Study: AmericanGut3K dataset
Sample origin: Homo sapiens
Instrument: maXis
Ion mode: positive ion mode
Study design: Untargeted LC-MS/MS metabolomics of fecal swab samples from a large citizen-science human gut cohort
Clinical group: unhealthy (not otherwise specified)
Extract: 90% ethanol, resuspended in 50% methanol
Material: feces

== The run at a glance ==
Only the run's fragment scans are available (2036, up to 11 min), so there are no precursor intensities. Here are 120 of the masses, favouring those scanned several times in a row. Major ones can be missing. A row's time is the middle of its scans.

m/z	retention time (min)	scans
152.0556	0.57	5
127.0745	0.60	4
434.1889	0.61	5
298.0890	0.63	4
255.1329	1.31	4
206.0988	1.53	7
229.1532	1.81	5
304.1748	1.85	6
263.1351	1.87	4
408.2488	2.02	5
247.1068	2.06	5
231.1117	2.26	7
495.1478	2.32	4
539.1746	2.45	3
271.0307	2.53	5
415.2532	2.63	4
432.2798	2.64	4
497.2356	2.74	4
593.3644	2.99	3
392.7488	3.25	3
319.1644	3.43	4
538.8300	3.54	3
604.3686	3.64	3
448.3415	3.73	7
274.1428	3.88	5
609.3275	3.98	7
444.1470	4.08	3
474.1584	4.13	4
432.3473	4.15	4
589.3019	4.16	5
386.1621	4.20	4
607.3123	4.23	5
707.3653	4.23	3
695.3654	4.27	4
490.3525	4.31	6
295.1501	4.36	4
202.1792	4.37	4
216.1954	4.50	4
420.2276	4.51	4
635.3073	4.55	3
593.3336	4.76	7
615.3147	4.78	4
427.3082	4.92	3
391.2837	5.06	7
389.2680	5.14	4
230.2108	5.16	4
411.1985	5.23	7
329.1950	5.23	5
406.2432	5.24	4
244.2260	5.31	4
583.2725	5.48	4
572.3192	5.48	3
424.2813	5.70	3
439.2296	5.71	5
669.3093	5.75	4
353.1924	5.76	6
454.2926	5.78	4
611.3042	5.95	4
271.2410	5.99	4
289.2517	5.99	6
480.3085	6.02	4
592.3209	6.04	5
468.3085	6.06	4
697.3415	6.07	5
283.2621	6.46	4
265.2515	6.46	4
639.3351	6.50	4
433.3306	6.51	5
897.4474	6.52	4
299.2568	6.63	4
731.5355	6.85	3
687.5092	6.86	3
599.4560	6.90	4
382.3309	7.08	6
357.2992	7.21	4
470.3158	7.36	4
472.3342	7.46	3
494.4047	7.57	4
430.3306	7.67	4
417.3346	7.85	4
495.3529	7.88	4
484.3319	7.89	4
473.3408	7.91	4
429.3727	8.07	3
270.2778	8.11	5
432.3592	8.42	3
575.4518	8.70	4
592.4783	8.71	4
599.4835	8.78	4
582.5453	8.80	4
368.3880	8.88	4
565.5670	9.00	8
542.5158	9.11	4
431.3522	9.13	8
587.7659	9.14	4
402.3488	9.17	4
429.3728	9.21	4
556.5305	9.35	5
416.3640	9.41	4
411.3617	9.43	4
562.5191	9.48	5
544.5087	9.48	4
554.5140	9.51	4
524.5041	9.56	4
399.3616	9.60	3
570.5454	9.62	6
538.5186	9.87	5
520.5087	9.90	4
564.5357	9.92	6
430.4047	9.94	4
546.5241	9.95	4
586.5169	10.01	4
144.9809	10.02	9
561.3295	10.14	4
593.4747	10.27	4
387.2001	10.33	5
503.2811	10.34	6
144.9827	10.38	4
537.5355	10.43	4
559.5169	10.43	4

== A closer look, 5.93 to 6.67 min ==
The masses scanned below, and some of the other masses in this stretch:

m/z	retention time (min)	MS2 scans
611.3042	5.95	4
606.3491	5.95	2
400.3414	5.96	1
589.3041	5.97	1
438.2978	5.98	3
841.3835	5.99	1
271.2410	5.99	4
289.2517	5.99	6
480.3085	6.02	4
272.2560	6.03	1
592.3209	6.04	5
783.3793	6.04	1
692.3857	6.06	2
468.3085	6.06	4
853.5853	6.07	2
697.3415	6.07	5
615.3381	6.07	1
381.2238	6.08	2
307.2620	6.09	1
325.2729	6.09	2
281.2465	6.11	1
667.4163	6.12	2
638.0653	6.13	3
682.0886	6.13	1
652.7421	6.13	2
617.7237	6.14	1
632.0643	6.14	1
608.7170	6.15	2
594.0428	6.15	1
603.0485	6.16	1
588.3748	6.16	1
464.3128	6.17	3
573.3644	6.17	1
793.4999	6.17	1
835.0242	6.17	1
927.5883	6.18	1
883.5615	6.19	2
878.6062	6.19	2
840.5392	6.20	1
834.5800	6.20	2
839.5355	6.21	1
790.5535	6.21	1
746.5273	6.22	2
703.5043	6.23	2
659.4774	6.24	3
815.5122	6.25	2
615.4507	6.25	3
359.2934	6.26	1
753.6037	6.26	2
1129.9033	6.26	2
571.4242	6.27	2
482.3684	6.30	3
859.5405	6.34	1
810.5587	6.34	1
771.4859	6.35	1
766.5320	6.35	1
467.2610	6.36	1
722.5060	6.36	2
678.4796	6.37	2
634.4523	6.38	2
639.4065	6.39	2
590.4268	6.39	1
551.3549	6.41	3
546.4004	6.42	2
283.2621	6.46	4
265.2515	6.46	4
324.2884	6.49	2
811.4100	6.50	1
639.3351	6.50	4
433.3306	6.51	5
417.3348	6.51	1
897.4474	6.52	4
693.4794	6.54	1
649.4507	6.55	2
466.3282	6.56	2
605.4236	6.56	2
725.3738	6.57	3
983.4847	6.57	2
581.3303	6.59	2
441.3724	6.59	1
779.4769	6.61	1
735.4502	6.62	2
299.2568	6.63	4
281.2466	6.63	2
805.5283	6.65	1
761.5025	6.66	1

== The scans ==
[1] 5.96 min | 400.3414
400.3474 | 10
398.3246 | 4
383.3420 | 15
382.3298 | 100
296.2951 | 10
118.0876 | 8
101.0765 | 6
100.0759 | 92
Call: Composition C23H46NO4+; not identified further.
Fragment ions:
- 100.0759 = C5H10NO+
- 296.2951 = C19H38NO+ (loss of C4H8O3)
- 382.3298 = C23H44NO3+ (loss of H2O)

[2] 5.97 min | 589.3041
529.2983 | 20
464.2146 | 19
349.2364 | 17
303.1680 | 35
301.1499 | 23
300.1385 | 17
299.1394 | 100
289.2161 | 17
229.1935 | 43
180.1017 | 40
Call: Ion C33H41N4O6+, likely [M+H]+ of C33H40N4O6; structure open.
Fragment ions:
- 180.1017 = C10H14NO2+
- 229.1935 = C17H25+
- 289.2161 = C19H29O2+
- 300.1385 = C21H18NO+
- 301.1499 = C12H21N4O5+
- 303.1680 = C17H23N2O3+
- 464.2146 = C26H30N3O5+ (loss of C7H11NO)

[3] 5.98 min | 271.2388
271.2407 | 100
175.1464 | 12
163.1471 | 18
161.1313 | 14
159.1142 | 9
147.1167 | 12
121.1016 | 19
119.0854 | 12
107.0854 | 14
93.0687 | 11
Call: Composition C20H31+; not identified further.
Fragment ions:
- 93.0687 = C7H9+ (loss of C13H22)
- 107.0854 = C8H11+ (loss of C12H20)
- 119.0854 = C9H11+ (loss of C11H20)
- 121.1016 = C9H13+ (loss of C11H18)
- 147.1167 = C11H15+ (loss of C9H16)
- 161.1313 = C12H17+ (loss of C8H14)
- 163.1471 = C12H19+ (loss of C8H12)
- 175.1464 = C13H19+ (loss of C7H12)
- 271.2407 = C20H31+ (precursor)

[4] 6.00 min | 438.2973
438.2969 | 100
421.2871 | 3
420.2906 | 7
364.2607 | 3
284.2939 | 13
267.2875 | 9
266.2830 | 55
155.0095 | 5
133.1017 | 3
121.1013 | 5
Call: Ion C21H45NO6P+, likely [M+H]+ of C21H44NO6P; structure open.
Fragment ions:
- 121.1013 = C9H13+
- 155.0095 = C3H8O5P+
- 266.2830 = C18H36N+ (loss of C3H9O6P)
- 284.2939 = C18H38NO+ (loss of C3H7O5P)
- 364.2607 = C18H39NO4P+ (loss of C3H6O2)
- 438.2969 = C21H45NO6P+ (precursor)

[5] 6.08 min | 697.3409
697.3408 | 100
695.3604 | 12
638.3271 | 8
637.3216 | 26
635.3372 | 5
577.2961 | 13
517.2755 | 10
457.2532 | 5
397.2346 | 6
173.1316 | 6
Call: Ion formula probably C33H54NaO14+. This scan alone may not settle the call.
Fragment ions:
- 173.1316 = C13H17+
- 397.2346 = C23H34NaO4+
- 457.2532 = C25H38NaO6+
- 517.2755 = C27H42NaO8+ (loss of C6H12O6)
- 635.3372 = C32H52NaO11+ (loss of CH2O3)
- 637.3216 = C33H49O12+
- 697.3408 = C33H54NaO14+ (precursor)

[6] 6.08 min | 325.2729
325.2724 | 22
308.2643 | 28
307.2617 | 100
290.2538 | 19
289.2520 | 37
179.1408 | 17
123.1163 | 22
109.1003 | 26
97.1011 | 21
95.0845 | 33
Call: Composition C20H37O3+; not identified further.
Fragment ions:
- 95.0845 = C7H11+
- 97.1011 = C7H13+
- 109.1003 = C8H13+
- 123.1163 = C9H15+
- 289.2520 = C20H33O+ (loss of 2 H2O)
- 307.2617 = C20H35O2+ (loss of H2O)
- 325.2724 = C20H37O3+ (precursor)

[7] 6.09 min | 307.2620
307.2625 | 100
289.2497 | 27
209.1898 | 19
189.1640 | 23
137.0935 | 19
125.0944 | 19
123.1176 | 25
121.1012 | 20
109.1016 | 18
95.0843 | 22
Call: Composition C20H35O2+; not identified further.

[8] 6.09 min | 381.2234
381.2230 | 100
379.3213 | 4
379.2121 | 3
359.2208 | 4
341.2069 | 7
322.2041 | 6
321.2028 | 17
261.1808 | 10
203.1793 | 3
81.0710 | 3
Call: Ion formula probably C19H34NaO6+.

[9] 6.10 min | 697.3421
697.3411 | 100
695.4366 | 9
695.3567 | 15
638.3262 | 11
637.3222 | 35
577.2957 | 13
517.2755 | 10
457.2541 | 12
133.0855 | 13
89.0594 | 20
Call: Ion formula probably C33H54NaO14+. This scan alone may not settle the call.
Fragment ions:
- 89.0594 = C4H9O2+
- 133.0855 = C6H13O3+
- 457.2541 = C25H38NaO6+
- 517.2755 = C27H42NaO8+ (loss of C6H12O6)
- 637.3222 = C33H49O12+
- 697.3411 = C33H54NaO14+ (precursor)

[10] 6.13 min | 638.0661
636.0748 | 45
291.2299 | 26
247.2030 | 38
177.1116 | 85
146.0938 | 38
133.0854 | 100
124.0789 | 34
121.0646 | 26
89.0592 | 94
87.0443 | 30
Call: By mass alone: 121.0646 C8H9O+, 89.0592 C4H9O2+, 87.0443 C4H7O2+. Formula: undetermined. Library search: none.

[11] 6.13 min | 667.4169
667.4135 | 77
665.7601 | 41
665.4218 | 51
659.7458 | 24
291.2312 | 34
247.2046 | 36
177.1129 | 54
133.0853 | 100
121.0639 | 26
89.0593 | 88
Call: By mass alone: 89.0593 C4H9O2+. Formula: undetermined. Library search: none.

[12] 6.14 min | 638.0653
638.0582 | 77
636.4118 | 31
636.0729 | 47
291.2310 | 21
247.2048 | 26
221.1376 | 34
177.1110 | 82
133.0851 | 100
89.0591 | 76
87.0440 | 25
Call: By mass alone: 89.0591 C4H9O2+, 87.0440 C4H7O2+. Formula: undetermined. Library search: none.

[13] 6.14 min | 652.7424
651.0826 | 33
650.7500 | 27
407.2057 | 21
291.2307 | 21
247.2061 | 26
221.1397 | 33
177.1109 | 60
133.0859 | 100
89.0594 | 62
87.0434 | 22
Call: By mass alone: 133.0859 C6H13O3+, 89.0594 C4H9O2+, 87.0434 C4H7O2+. Formula: undetermined. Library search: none.

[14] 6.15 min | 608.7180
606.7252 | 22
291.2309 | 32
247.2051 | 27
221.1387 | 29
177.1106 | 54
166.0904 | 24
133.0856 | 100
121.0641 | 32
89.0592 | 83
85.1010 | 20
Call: By mass alone: 133.0856 C6H13O3+, 89.0592 C4H9O2+, 85.1010 C6H13+. Formula: undetermined. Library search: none.

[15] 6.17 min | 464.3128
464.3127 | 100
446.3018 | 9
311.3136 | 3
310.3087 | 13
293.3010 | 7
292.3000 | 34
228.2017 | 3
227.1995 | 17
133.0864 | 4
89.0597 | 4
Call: Ion formula probably C23H47NO6P+.
Fragment ions:
- 227.1995 = C14H27O2+
- 292.3000 = C20H38N+ (loss of C3H9O6P)
- 310.3087 = C20H40NO+ (loss of C3H7O5P)
- 446.3018 = C23H45NO5P+ (loss of H2O)
- 464.3127 = C23H47NO6P+ (precursor)

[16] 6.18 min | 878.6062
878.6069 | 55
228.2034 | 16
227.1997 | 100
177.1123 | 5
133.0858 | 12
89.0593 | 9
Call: [M+NH4]+ of C42H84O17; probably CCCCCCCCCCCC(=O)OCCOCCOCCOCCOCCOCCOCCOCCOCCOCCOCCOCCOCCOCCOCCO or a near isomer. Class: Fatty Acyls.
Fragment ions:
- 89.0593 = C4H9O2+
- 133.0858 = C6H13O3+
- 177.1123 = C8H17O4+
- 227.1997 = C14H27O2+
- 878.6069 = C42H88NO17+ (precursor)

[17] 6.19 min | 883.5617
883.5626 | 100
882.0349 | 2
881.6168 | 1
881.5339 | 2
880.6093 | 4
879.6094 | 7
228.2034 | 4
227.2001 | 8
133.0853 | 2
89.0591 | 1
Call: Elutes with scan 16, and the two masses fit one molecule, C42H84O17, as [M+NH4]+ there and [M+Na]+ here. Tentatively CCCCCCCCCCCC(=O)OCCOCCOCCOCCOCCOCCOCCOCCOCCOCCOCCOCCOCCOCCOCCO or a related isomer (C42H84O17, [M+Na]+).

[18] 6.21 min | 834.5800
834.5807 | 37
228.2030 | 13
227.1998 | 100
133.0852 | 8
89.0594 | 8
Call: [M+NH4]+ of C40H80O16; probably CCCCCCCCCCCC(=O)OCCOCCOCCOCCOCCOCCOCCOCCOCCOCCOCCOCCOCCOCCO or a near isomer. Class: Fatty Acyls.
Fragment ions:
- 89.0594 = C4H9O2+
- 133.0852 = C6H13O3+
- 227.1998 = C14H27O2+
- 834.5807 = C40H84NO16+ (precursor)

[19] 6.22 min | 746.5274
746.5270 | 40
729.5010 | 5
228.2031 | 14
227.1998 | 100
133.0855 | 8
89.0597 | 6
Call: [M+NH4]+ of C36H72O14; probably CCCCCCCCCCCC(=O)OCCOCCOCCOCCOCCOCCOCCOCCOCCOCCOCCOCCO or a near isomer.
Fragment ions:
- 89.0597 = C4H9O2+
- 133.0855 = C6H13O3+
- 227.1998 = C14H27O2+
- 746.5270 = C36H76NO14+ (precursor)

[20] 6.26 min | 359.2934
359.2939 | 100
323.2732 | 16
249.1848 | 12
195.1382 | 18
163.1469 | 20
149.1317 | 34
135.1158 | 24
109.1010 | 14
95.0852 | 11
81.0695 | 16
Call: Composition C24H39O2+; not identified further. Class: Steroids and steroid derivatives. May be an in-source fragment.
Fragment ions:
- 81.0695 = C6H9+
- 95.0852 = C7H11+
- 109.1010 = C8H13+
- 135.1158 = C10H15+
- 149.1317 = C11H17+
- 163.1469 = C12H19+ (loss of C12H20O2)
- 195.1382 = C12H19O2+ (loss of C12H20)
- 249.1848 = C16H25O2+ (loss of C8H14)
- 323.2732 = C24H35+ (loss of 2 H2O)
- 359.2939 = C24H39O2+ (precursor)

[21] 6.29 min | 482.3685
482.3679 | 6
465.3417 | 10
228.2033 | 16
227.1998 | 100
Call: [M+NH4]+ of C24H48O8; probably CCCCCCCCCCCC(=O)OCCOCCOCCOCCOCCOCCO or a near isomer. Class: Fatty Acyls.
Fragment ions:
- 227.1998 = C14H27O2+
- 465.3417 = C24H49O8+ (loss of NH3)
- 482.3679 = C24H52NO8+ (precursor)

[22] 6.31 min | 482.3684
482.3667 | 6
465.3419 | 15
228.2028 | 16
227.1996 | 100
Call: [M+NH4]+ of C24H48O8; probably CCCCCCCCCCCC(=O)OCCOCCOCCOCCOCCOCCO or a near isomer.
Fragment ions:
- 227.1996 = C14H27O2+
- 465.3419 = C24H49O8+ (loss of NH3)
- 482.3667 = C24H52NO8+ (precursor)

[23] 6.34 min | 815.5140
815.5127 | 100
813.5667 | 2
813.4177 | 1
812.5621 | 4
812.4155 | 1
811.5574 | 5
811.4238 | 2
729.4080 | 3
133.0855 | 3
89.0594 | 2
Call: Ion formula probably C41H76NaO14+. This ion alone may not settle the call.

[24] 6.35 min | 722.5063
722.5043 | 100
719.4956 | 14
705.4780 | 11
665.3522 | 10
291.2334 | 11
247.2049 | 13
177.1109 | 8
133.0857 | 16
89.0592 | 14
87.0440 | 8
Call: [M+NH4]+ of C37H68O12; best candidate, uncertain: CCCCCCCCCc1ccc(OCCOCCOCCOCCOCCOCCOCCOCCOCCOCCOCCO)cc1.

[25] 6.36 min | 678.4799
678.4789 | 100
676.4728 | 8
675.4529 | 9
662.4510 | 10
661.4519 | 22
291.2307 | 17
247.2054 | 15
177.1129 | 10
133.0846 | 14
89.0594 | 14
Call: Ion formula probably C35H68NO11+.
Fragment ions:
- 89.0594 = C4H9O2+
- 133.0846 = C6H13O3+
- 177.1129 = C11H15NO+•
- 247.2054 = C17H27O+
- 291.2307 = C19H31O2+
- 661.4519 = C35H65O11+ (loss of NH3)

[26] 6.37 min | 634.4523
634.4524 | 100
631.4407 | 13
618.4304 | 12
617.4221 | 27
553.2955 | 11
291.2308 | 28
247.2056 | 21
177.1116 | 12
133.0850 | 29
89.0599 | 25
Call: Nonoxynol-9, CCCCCCCCCc1ccc(OCCOCCOCCOCCOCCOCCOCCOCCOCCO)cc1 or a close isomer (C33H60O10, [M+NH4]+).
Candidates for C33H60O10 [M+NH4]+, with the chance of each:
- Nonoxynol-9, CCCCCCCCCc1ccc(OCCOCCOCCOCCOCCOCCOCCOCCOCCO)cc1 42%
- CCCCCCC(C)(C)c1ccc(OCCOCCOCCOCCOCCOCCOCCOCCOCCO)cc1 8%
- CCC(C)CC(C)(CC)c1ccc(OCCOCCOCCOCCOCCOCCOCCOCCOCCO)cc1 4%
- none of these 46%
Fragment ions:
- 89.0599 = C4H9O2+
- 133.0850 = C6H13O3+
- 177.1116 = C8H17O4+
- 247.2056 = C17H27O+
- 291.2308 = C19H31O2+
- 617.4221 = C33H61O10+ (loss of NH3)
- 634.4524 = C33H64NO10+ (precursor)

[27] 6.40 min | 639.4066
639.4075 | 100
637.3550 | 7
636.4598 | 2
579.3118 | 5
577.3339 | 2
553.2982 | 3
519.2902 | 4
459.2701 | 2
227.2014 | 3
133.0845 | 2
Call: Appears at about the same time as scan 26, and together they fit one molecule, C33H60O10, as [M+NH4]+ there and [M+Na]+ here. So this ion is probably C33H60NaO10+.

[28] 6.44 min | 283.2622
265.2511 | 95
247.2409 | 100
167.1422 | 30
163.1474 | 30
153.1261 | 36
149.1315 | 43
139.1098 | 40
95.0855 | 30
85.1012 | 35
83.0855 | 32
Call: Composition C18H35O2+; not identified further.
Fragment ions:
- 83.0855 = C6H11+
- 85.1012 = C6H13+ (loss of C12H22O2)
- 95.0855 = C7H11+ (loss of C11H24O2)
- 149.1315 = C11H17+
- 153.1261 = C10H17O+ (loss of C8H18O)
- 167.1422 = C11H19O+ (loss of C7H16O)
- 247.2409 = C18H31+ (loss of 2 H2O)
- 265.2511 = C18H33O+ (loss of H2O)

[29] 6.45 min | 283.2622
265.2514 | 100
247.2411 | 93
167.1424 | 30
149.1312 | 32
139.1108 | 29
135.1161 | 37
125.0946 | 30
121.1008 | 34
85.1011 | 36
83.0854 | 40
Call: Composition C18H35O2+; not identified further.
Fragment ions:
- 83.0854 = C6H11+
- 85.1011 = C6H13+ (loss of C12H22O2)
- 121.1008 = C9H13+
- 125.0946 = C8H13O+ (loss of C10H22O)
- 135.1161 = C10H15+
- 139.1108 = C9H15O+ (loss of C9H20O)
- 149.1312 = C11H17+
- 167.1424 = C11H19O+ (loss of C7H16O)
- 247.2411 = C18H31+ (loss of 2 H2O)
- 265.2514 = C18H33O+ (loss of H2O)

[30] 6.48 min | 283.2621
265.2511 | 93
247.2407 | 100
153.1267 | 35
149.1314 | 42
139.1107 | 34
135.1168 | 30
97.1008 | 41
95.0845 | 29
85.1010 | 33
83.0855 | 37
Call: Composition C18H35O2+; not identified further.
Fragment ions:
- 83.0855 = C6H11+
- 85.1010 = C6H13+ (loss of C12H22O2)
- 95.0845 = C7H11+ (loss of C11H24O2)
- 97.1008 = C7H13+ (loss of C11H22O2)
- 135.1168 = C10H15+
- 139.1107 = C9H15O+ (loss of C9H20O)
- 149.1314 = C11H17+
- 153.1267 = C10H17O+ (loss of C8H18O)
- 247.2407 = C18H31+ (loss of 2 H2O)
- 265.2511 = C18H33O+ (loss of H2O)

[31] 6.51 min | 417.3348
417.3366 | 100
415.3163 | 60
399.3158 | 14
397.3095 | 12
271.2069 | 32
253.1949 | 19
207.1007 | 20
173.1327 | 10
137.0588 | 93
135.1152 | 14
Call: Composition C27H45O3+; not identified further.
Fragment ions:
- 135.1152 = C10H15+
- 137.0588 = C8H9O2+
- 173.1327 = C13H17+
- 207.1007 = C12H15O3+
- 417.3366 = C27H45O3+ (precursor)

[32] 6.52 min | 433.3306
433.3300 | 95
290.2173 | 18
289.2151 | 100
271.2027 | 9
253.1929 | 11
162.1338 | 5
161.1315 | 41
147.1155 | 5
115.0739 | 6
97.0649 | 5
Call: Composition C27H45O4+; not identified further.
Fragment ions:
- 97.0649 = C6H9O+
- 115.0739 = C6H11O2+
- 147.1155 = C11H15+
- 161.1315 = C12H17+
- 271.2027 = C19H27O+ (loss of C8H18O3)
- 289.2151 = C19H29O2+ (loss of C8H16O2)
- 433.3300 = C27H45O4+ (precursor)

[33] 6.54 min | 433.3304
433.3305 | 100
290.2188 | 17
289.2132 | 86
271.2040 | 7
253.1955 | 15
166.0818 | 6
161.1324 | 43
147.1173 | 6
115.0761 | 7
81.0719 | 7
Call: Composition C27H45O4+; not identified further. This scan alone may not settle the call.
Candidates for C27H44O4 [M+H]+, with the chance of each:
- Gitogenin, CC1CCC2(OC1)OC1CC3C4CCC5CC(O)C(O)CC5(C)C4CCC3(C)C1C2C 30%
- CC1CCC2(OC1)OC1CC3C4CCC5C(O)C(O)CCC5(C)C4CCC3(C)C1C2C 6%
- CC(C)C=CC1(O)OC2CC3C4CCC5CC(O)C(O)CC5(C)C4CCC3(C)C2C1C 5%
- Digalogenin, CC1CCC2(OC1)OC1C(O)C3C4CCC5CC(O)CCC5(C)C4CCC3(C)C1C2C 4%
- Chlorogenin, CC1CCC2(OC1)OC1CC3C4CC(O)C5CC(O)CCC5(C)C4CCC3(C)C1C2C 3%
- none of these 52%
Fragment ions:
- 161.1324 = C12H17+
- 271.2040 = C19H27O+ (loss of C8H18O3)
- 289.2132 = C19H29O2+ (loss of C8H16O2)
- 433.3305 = C27H45O4+ (precursor)

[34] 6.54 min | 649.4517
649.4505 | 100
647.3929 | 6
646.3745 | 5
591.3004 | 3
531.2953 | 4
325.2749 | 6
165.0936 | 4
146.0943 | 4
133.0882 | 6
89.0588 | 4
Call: Ion formula probably C32H66NaO11+. This scan alone may not settle the call.

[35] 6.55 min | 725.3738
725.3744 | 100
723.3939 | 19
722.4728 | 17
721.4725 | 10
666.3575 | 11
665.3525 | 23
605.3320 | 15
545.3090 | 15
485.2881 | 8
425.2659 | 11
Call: Mass differences fit C2H4O2 to 665.3525, C6H12O6 to 545.3090. Formula: undetermined. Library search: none.

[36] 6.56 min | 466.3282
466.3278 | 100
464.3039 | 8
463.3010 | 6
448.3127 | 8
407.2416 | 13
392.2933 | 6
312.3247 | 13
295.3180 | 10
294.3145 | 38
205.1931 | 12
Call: Likely the lipid LPE O-18:1 (C23H48NO6P, [M+H]+).

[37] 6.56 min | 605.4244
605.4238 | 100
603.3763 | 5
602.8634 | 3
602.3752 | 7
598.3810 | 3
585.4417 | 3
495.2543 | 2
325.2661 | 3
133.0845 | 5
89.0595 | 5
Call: Ion formula probably C30H62NaO10+. This scan alone may not settle the call.

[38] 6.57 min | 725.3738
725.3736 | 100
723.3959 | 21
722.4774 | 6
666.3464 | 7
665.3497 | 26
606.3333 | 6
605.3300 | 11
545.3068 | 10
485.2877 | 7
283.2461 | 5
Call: Ion formula probably C35H58NaO14+. This scan alone may not settle the call.
Fragment ions:
- 485.2877 = C27H42NaO6+
- 545.3068 = C29H46NaO8+ (loss of C6H12O6)
- 725.3736 = C35H58NaO14+ (precursor)

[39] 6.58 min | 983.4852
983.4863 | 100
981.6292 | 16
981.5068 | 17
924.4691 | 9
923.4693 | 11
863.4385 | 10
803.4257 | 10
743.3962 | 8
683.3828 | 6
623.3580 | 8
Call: Formula: undetermined. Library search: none.

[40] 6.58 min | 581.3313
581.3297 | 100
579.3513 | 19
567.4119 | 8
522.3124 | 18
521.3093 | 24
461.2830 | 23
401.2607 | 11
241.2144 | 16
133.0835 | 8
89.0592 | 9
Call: Ion formula probably C31H49O10+. This scan alone may not settle the call.

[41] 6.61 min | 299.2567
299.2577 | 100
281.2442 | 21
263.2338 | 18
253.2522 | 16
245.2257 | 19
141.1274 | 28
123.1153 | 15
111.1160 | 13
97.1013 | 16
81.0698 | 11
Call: Ion C18H35O3+, likely [M+H]+ of C18H34O3; structure open.
Candidates for C18H34O3 [M+H]+, with the chance of each:
- 10-Oxooctadecanoic acid, CCCCCCCCC(=O)CCCCCCCCC(=O)O 26%
- FA 18:1+1O, CCCCCCCCC1OC1CCCCCCCC(=O)O 5%
- none of these 69%
Fragment ions:
- 81.0698 = C6H9+
- 97.1013 = C7H13+
- 111.1160 = C8H15+ (loss of C10H20O3)
- 123.1153 = C9H15+ (loss of C9H20O3)
- 141.1274 = C9H17O+ (loss of C9H18O2)
- 245.2257 = C18H29+ (loss of 3 H2O)
- 253.2522 = C17H33O+ (loss of CH2O2)
- 263.2338 = C18H31O+ (loss of 2 H2O)
- 281.2442 = C18H33O2+ (loss of H2O)
- 299.2577 = C18H35O3+ (precursor)

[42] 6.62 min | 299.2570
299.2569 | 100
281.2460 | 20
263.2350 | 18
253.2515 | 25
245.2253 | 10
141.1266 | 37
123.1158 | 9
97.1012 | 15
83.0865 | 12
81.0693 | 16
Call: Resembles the [M+H]+ spectrum of FA 18:2 (m/z 281.2475); the precursor differs by +H2O. Ion formula C18H35O3+. The scaffold is a hypothesis.
Fragment ions:
- 81.0693 = C6H9+
- 97.1012 = C7H13+
- 123.1158 = C9H15+ (loss of C9H20O3)
- 141.1266 = C9H17O+ (loss of C9H18O2)
- 245.2253 = C18H29+ (loss of 3 H2O)
- 263.2350 = C18H31O+ (loss of 2 H2O)
- 281.2460 = C18H33O2+ (loss of H2O)
- 299.2569 = C18H35O3+ (precursor)

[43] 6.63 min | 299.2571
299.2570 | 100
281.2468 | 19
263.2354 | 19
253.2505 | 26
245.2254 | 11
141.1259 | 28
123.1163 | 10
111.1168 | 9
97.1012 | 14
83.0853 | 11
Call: Composition C18H35O3+; not identified further.
Fragment ions:
- 83.0853 = C6H11+
- 97.1012 = C7H13+
- 111.1168 = C8H15+ (loss of C10H20O3)
- 123.1163 = C9H15+ (loss of C9H20O3)
- 141.1259 = C9H17O+ (loss of C9H18O2)
- 245.2254 = C18H29+ (loss of 3 H2O)
- 253.2505 = C17H33O+ (loss of CH2O2)
- 263.2354 = C18H31O+ (loss of 2 H2O)
- 281.2468 = C18H33O2+ (loss of H2O)
- 299.2570 = C18H35O3+ (precursor)

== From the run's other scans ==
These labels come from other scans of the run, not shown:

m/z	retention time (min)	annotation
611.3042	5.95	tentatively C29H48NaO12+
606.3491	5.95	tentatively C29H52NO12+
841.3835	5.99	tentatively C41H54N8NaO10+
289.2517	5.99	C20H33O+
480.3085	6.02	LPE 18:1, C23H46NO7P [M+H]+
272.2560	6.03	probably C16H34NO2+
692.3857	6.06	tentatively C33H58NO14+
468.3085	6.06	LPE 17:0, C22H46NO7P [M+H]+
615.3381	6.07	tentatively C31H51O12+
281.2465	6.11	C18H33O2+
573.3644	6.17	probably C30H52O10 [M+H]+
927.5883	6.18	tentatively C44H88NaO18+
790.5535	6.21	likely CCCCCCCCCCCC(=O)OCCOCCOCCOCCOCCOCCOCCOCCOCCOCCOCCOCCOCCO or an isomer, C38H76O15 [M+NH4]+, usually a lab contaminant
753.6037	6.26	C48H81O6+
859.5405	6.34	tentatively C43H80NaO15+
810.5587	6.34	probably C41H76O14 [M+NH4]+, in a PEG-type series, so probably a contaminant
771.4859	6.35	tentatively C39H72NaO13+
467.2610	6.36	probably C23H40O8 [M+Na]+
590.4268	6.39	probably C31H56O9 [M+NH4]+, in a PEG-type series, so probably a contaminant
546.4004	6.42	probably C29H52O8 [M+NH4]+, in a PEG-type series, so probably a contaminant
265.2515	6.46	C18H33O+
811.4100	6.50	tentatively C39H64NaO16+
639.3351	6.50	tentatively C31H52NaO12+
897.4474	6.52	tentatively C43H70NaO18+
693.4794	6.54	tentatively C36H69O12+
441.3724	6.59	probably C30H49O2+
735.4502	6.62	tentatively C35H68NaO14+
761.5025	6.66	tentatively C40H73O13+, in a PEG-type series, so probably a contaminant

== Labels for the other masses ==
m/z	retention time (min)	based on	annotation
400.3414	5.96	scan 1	C23H46NO4+
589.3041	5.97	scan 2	probably C33H40N4O6 [M+H]+
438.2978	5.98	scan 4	probably C21H44NO6P [M+H]+
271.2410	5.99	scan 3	C20H31+
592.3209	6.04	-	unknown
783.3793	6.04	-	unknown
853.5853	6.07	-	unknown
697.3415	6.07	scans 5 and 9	tentatively C33H54NaO14+
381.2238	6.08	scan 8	tentatively C19H34NaO6+
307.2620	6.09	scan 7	probably C20H35O2+
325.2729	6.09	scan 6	C20H37O3+
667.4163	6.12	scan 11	unknown
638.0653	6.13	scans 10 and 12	unknown
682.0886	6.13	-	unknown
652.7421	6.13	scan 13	unknown
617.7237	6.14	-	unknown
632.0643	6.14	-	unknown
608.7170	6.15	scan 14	unknown
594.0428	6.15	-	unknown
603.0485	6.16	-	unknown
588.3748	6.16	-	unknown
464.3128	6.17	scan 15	tentatively C23H47NO6P+
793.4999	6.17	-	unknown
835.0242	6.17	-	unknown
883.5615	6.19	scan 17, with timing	probably [M+Na]+ of the molecule that gives 878.6062 (C42H84O17), usually a lab contaminant
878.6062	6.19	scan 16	likely CCCCCCCCCCCC(=O)OCCOCCOCCOCCOCCOCCOCCOCCOCCOCCOCCOCCOCCOCCOCCO or an isomer, C42H84O17 [M+NH4]+, usually a lab contaminant
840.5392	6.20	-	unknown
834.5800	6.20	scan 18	likely CCCCCCCCCCCC(=O)OCCOCCOCCOCCOCCOCCOCCOCCOCCOCCOCCOCCOCCOCCO or an isomer, C40H80O16 [M+NH4]+, usually a lab contaminant
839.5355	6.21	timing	probably [M+Na]+ of the molecule that gives 834.5800 (C40H80O16), usually a lab contaminant
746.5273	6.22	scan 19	likely CCCCCCCCCCCC(=O)OCCOCCOCCOCCOCCOCCOCCOCCOCCOCCOCCOCCO or an isomer, C36H72O14 [M+NH4]+, usually a lab contaminant
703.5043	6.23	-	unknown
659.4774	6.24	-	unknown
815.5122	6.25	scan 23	tentatively C41H76NaO14+
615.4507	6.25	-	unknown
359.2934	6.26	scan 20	C24H39O2+
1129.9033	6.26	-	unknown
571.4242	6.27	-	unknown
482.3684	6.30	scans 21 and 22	likely CCCCCCCCCCCC(=O)OCCOCCOCCOCCOCCOCCO or an isomer, C24H48O8 [M+NH4]+, usually a lab contaminant
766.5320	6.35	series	probably an ethoxylated polymer, one of a series with steps of C2H4O
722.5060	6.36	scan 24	tentatively CCCCCCCCCc1ccc(OCCOCCOCCOCCOCCOCCOCCOCCOCCOCCOCCO)cc1, C37H68O12 [M+NH4]+, usually a lab contaminant
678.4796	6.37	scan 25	tentatively C35H68NO11+, in a PEG-type series, so probably a contaminant
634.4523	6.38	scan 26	Nonoxynol-9 or an isomer, C33H60O10 [M+NH4]+, usually a lab contaminant
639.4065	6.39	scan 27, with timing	probably [M+Na]+ of the molecule that gives 634.4523 (Nonoxynol-9 or an isomer), usually a lab contaminant
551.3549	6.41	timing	probably [M+Na]+ of the molecule that gives 546.4004 (C29H52O8), in a PEG-type series, so probably a contaminant
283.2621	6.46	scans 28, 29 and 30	C18H35O2+
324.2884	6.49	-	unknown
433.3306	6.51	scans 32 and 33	C27H45O4+
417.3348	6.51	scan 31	C27H45O3+
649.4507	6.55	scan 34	tentatively C32H66NaO11+
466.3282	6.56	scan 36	likely LPE O-18:1, C23H48NO6P [M+H]+
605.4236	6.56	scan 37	tentatively C30H62NaO10+
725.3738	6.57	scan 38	tentatively C35H58NaO14+
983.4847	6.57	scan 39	unknown
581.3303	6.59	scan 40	tentatively C31H49O10+
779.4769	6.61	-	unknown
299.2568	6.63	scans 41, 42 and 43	probably C18H34O3 [M+H]+
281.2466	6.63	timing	probably [M+H-H2O]+ of the molecule that gives 299.2568 (C18H34O3)
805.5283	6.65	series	probably an ethoxylated polymer, one of a series with steps of C2H4O

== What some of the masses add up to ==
- At 6.19 min, 2 masses probably come from one molecule, likely CCCCCCCCCCCC(=O)OCCOCCOCCOCCOCCOCCOCCOCCOCCOCCOCCOCCOCCOCCOCCO or an isomer (C42H84O17), usually a lab contaminant: 878.6062 [M+NH4]+ and 883.5615 [M+Na]+.
- At 6.20 min, 2 masses probably come from one molecule, likely CCCCCCCCCCCC(=O)OCCOCCOCCOCCOCCOCCOCCOCCOCCOCCOCCOCCOCCOCCO or an isomer (C40H80O16), usually a lab contaminant: 834.5800 [M+NH4]+ and 839.5355 [M+Na]+.
- At 6.38 min, 2 masses probably come from one molecule, Nonoxynol-9 or an isomer (C33H60O10), usually a lab contaminant: 634.4523 [M+NH4]+ and 639.4065 [M+Na]+.
- At 6.42 min, 2 masses probably come from one molecule, C29H52O8, in a PEG-type series, so probably a contaminant: 546.4004 [M+NH4]+ and 551.3549 [M+Na]+.
- At 6.63 min, 2 masses probably come from one molecule, C18H34O3: 299.2568 [M+H]+ and 281.2466 [M+H-H2O]+.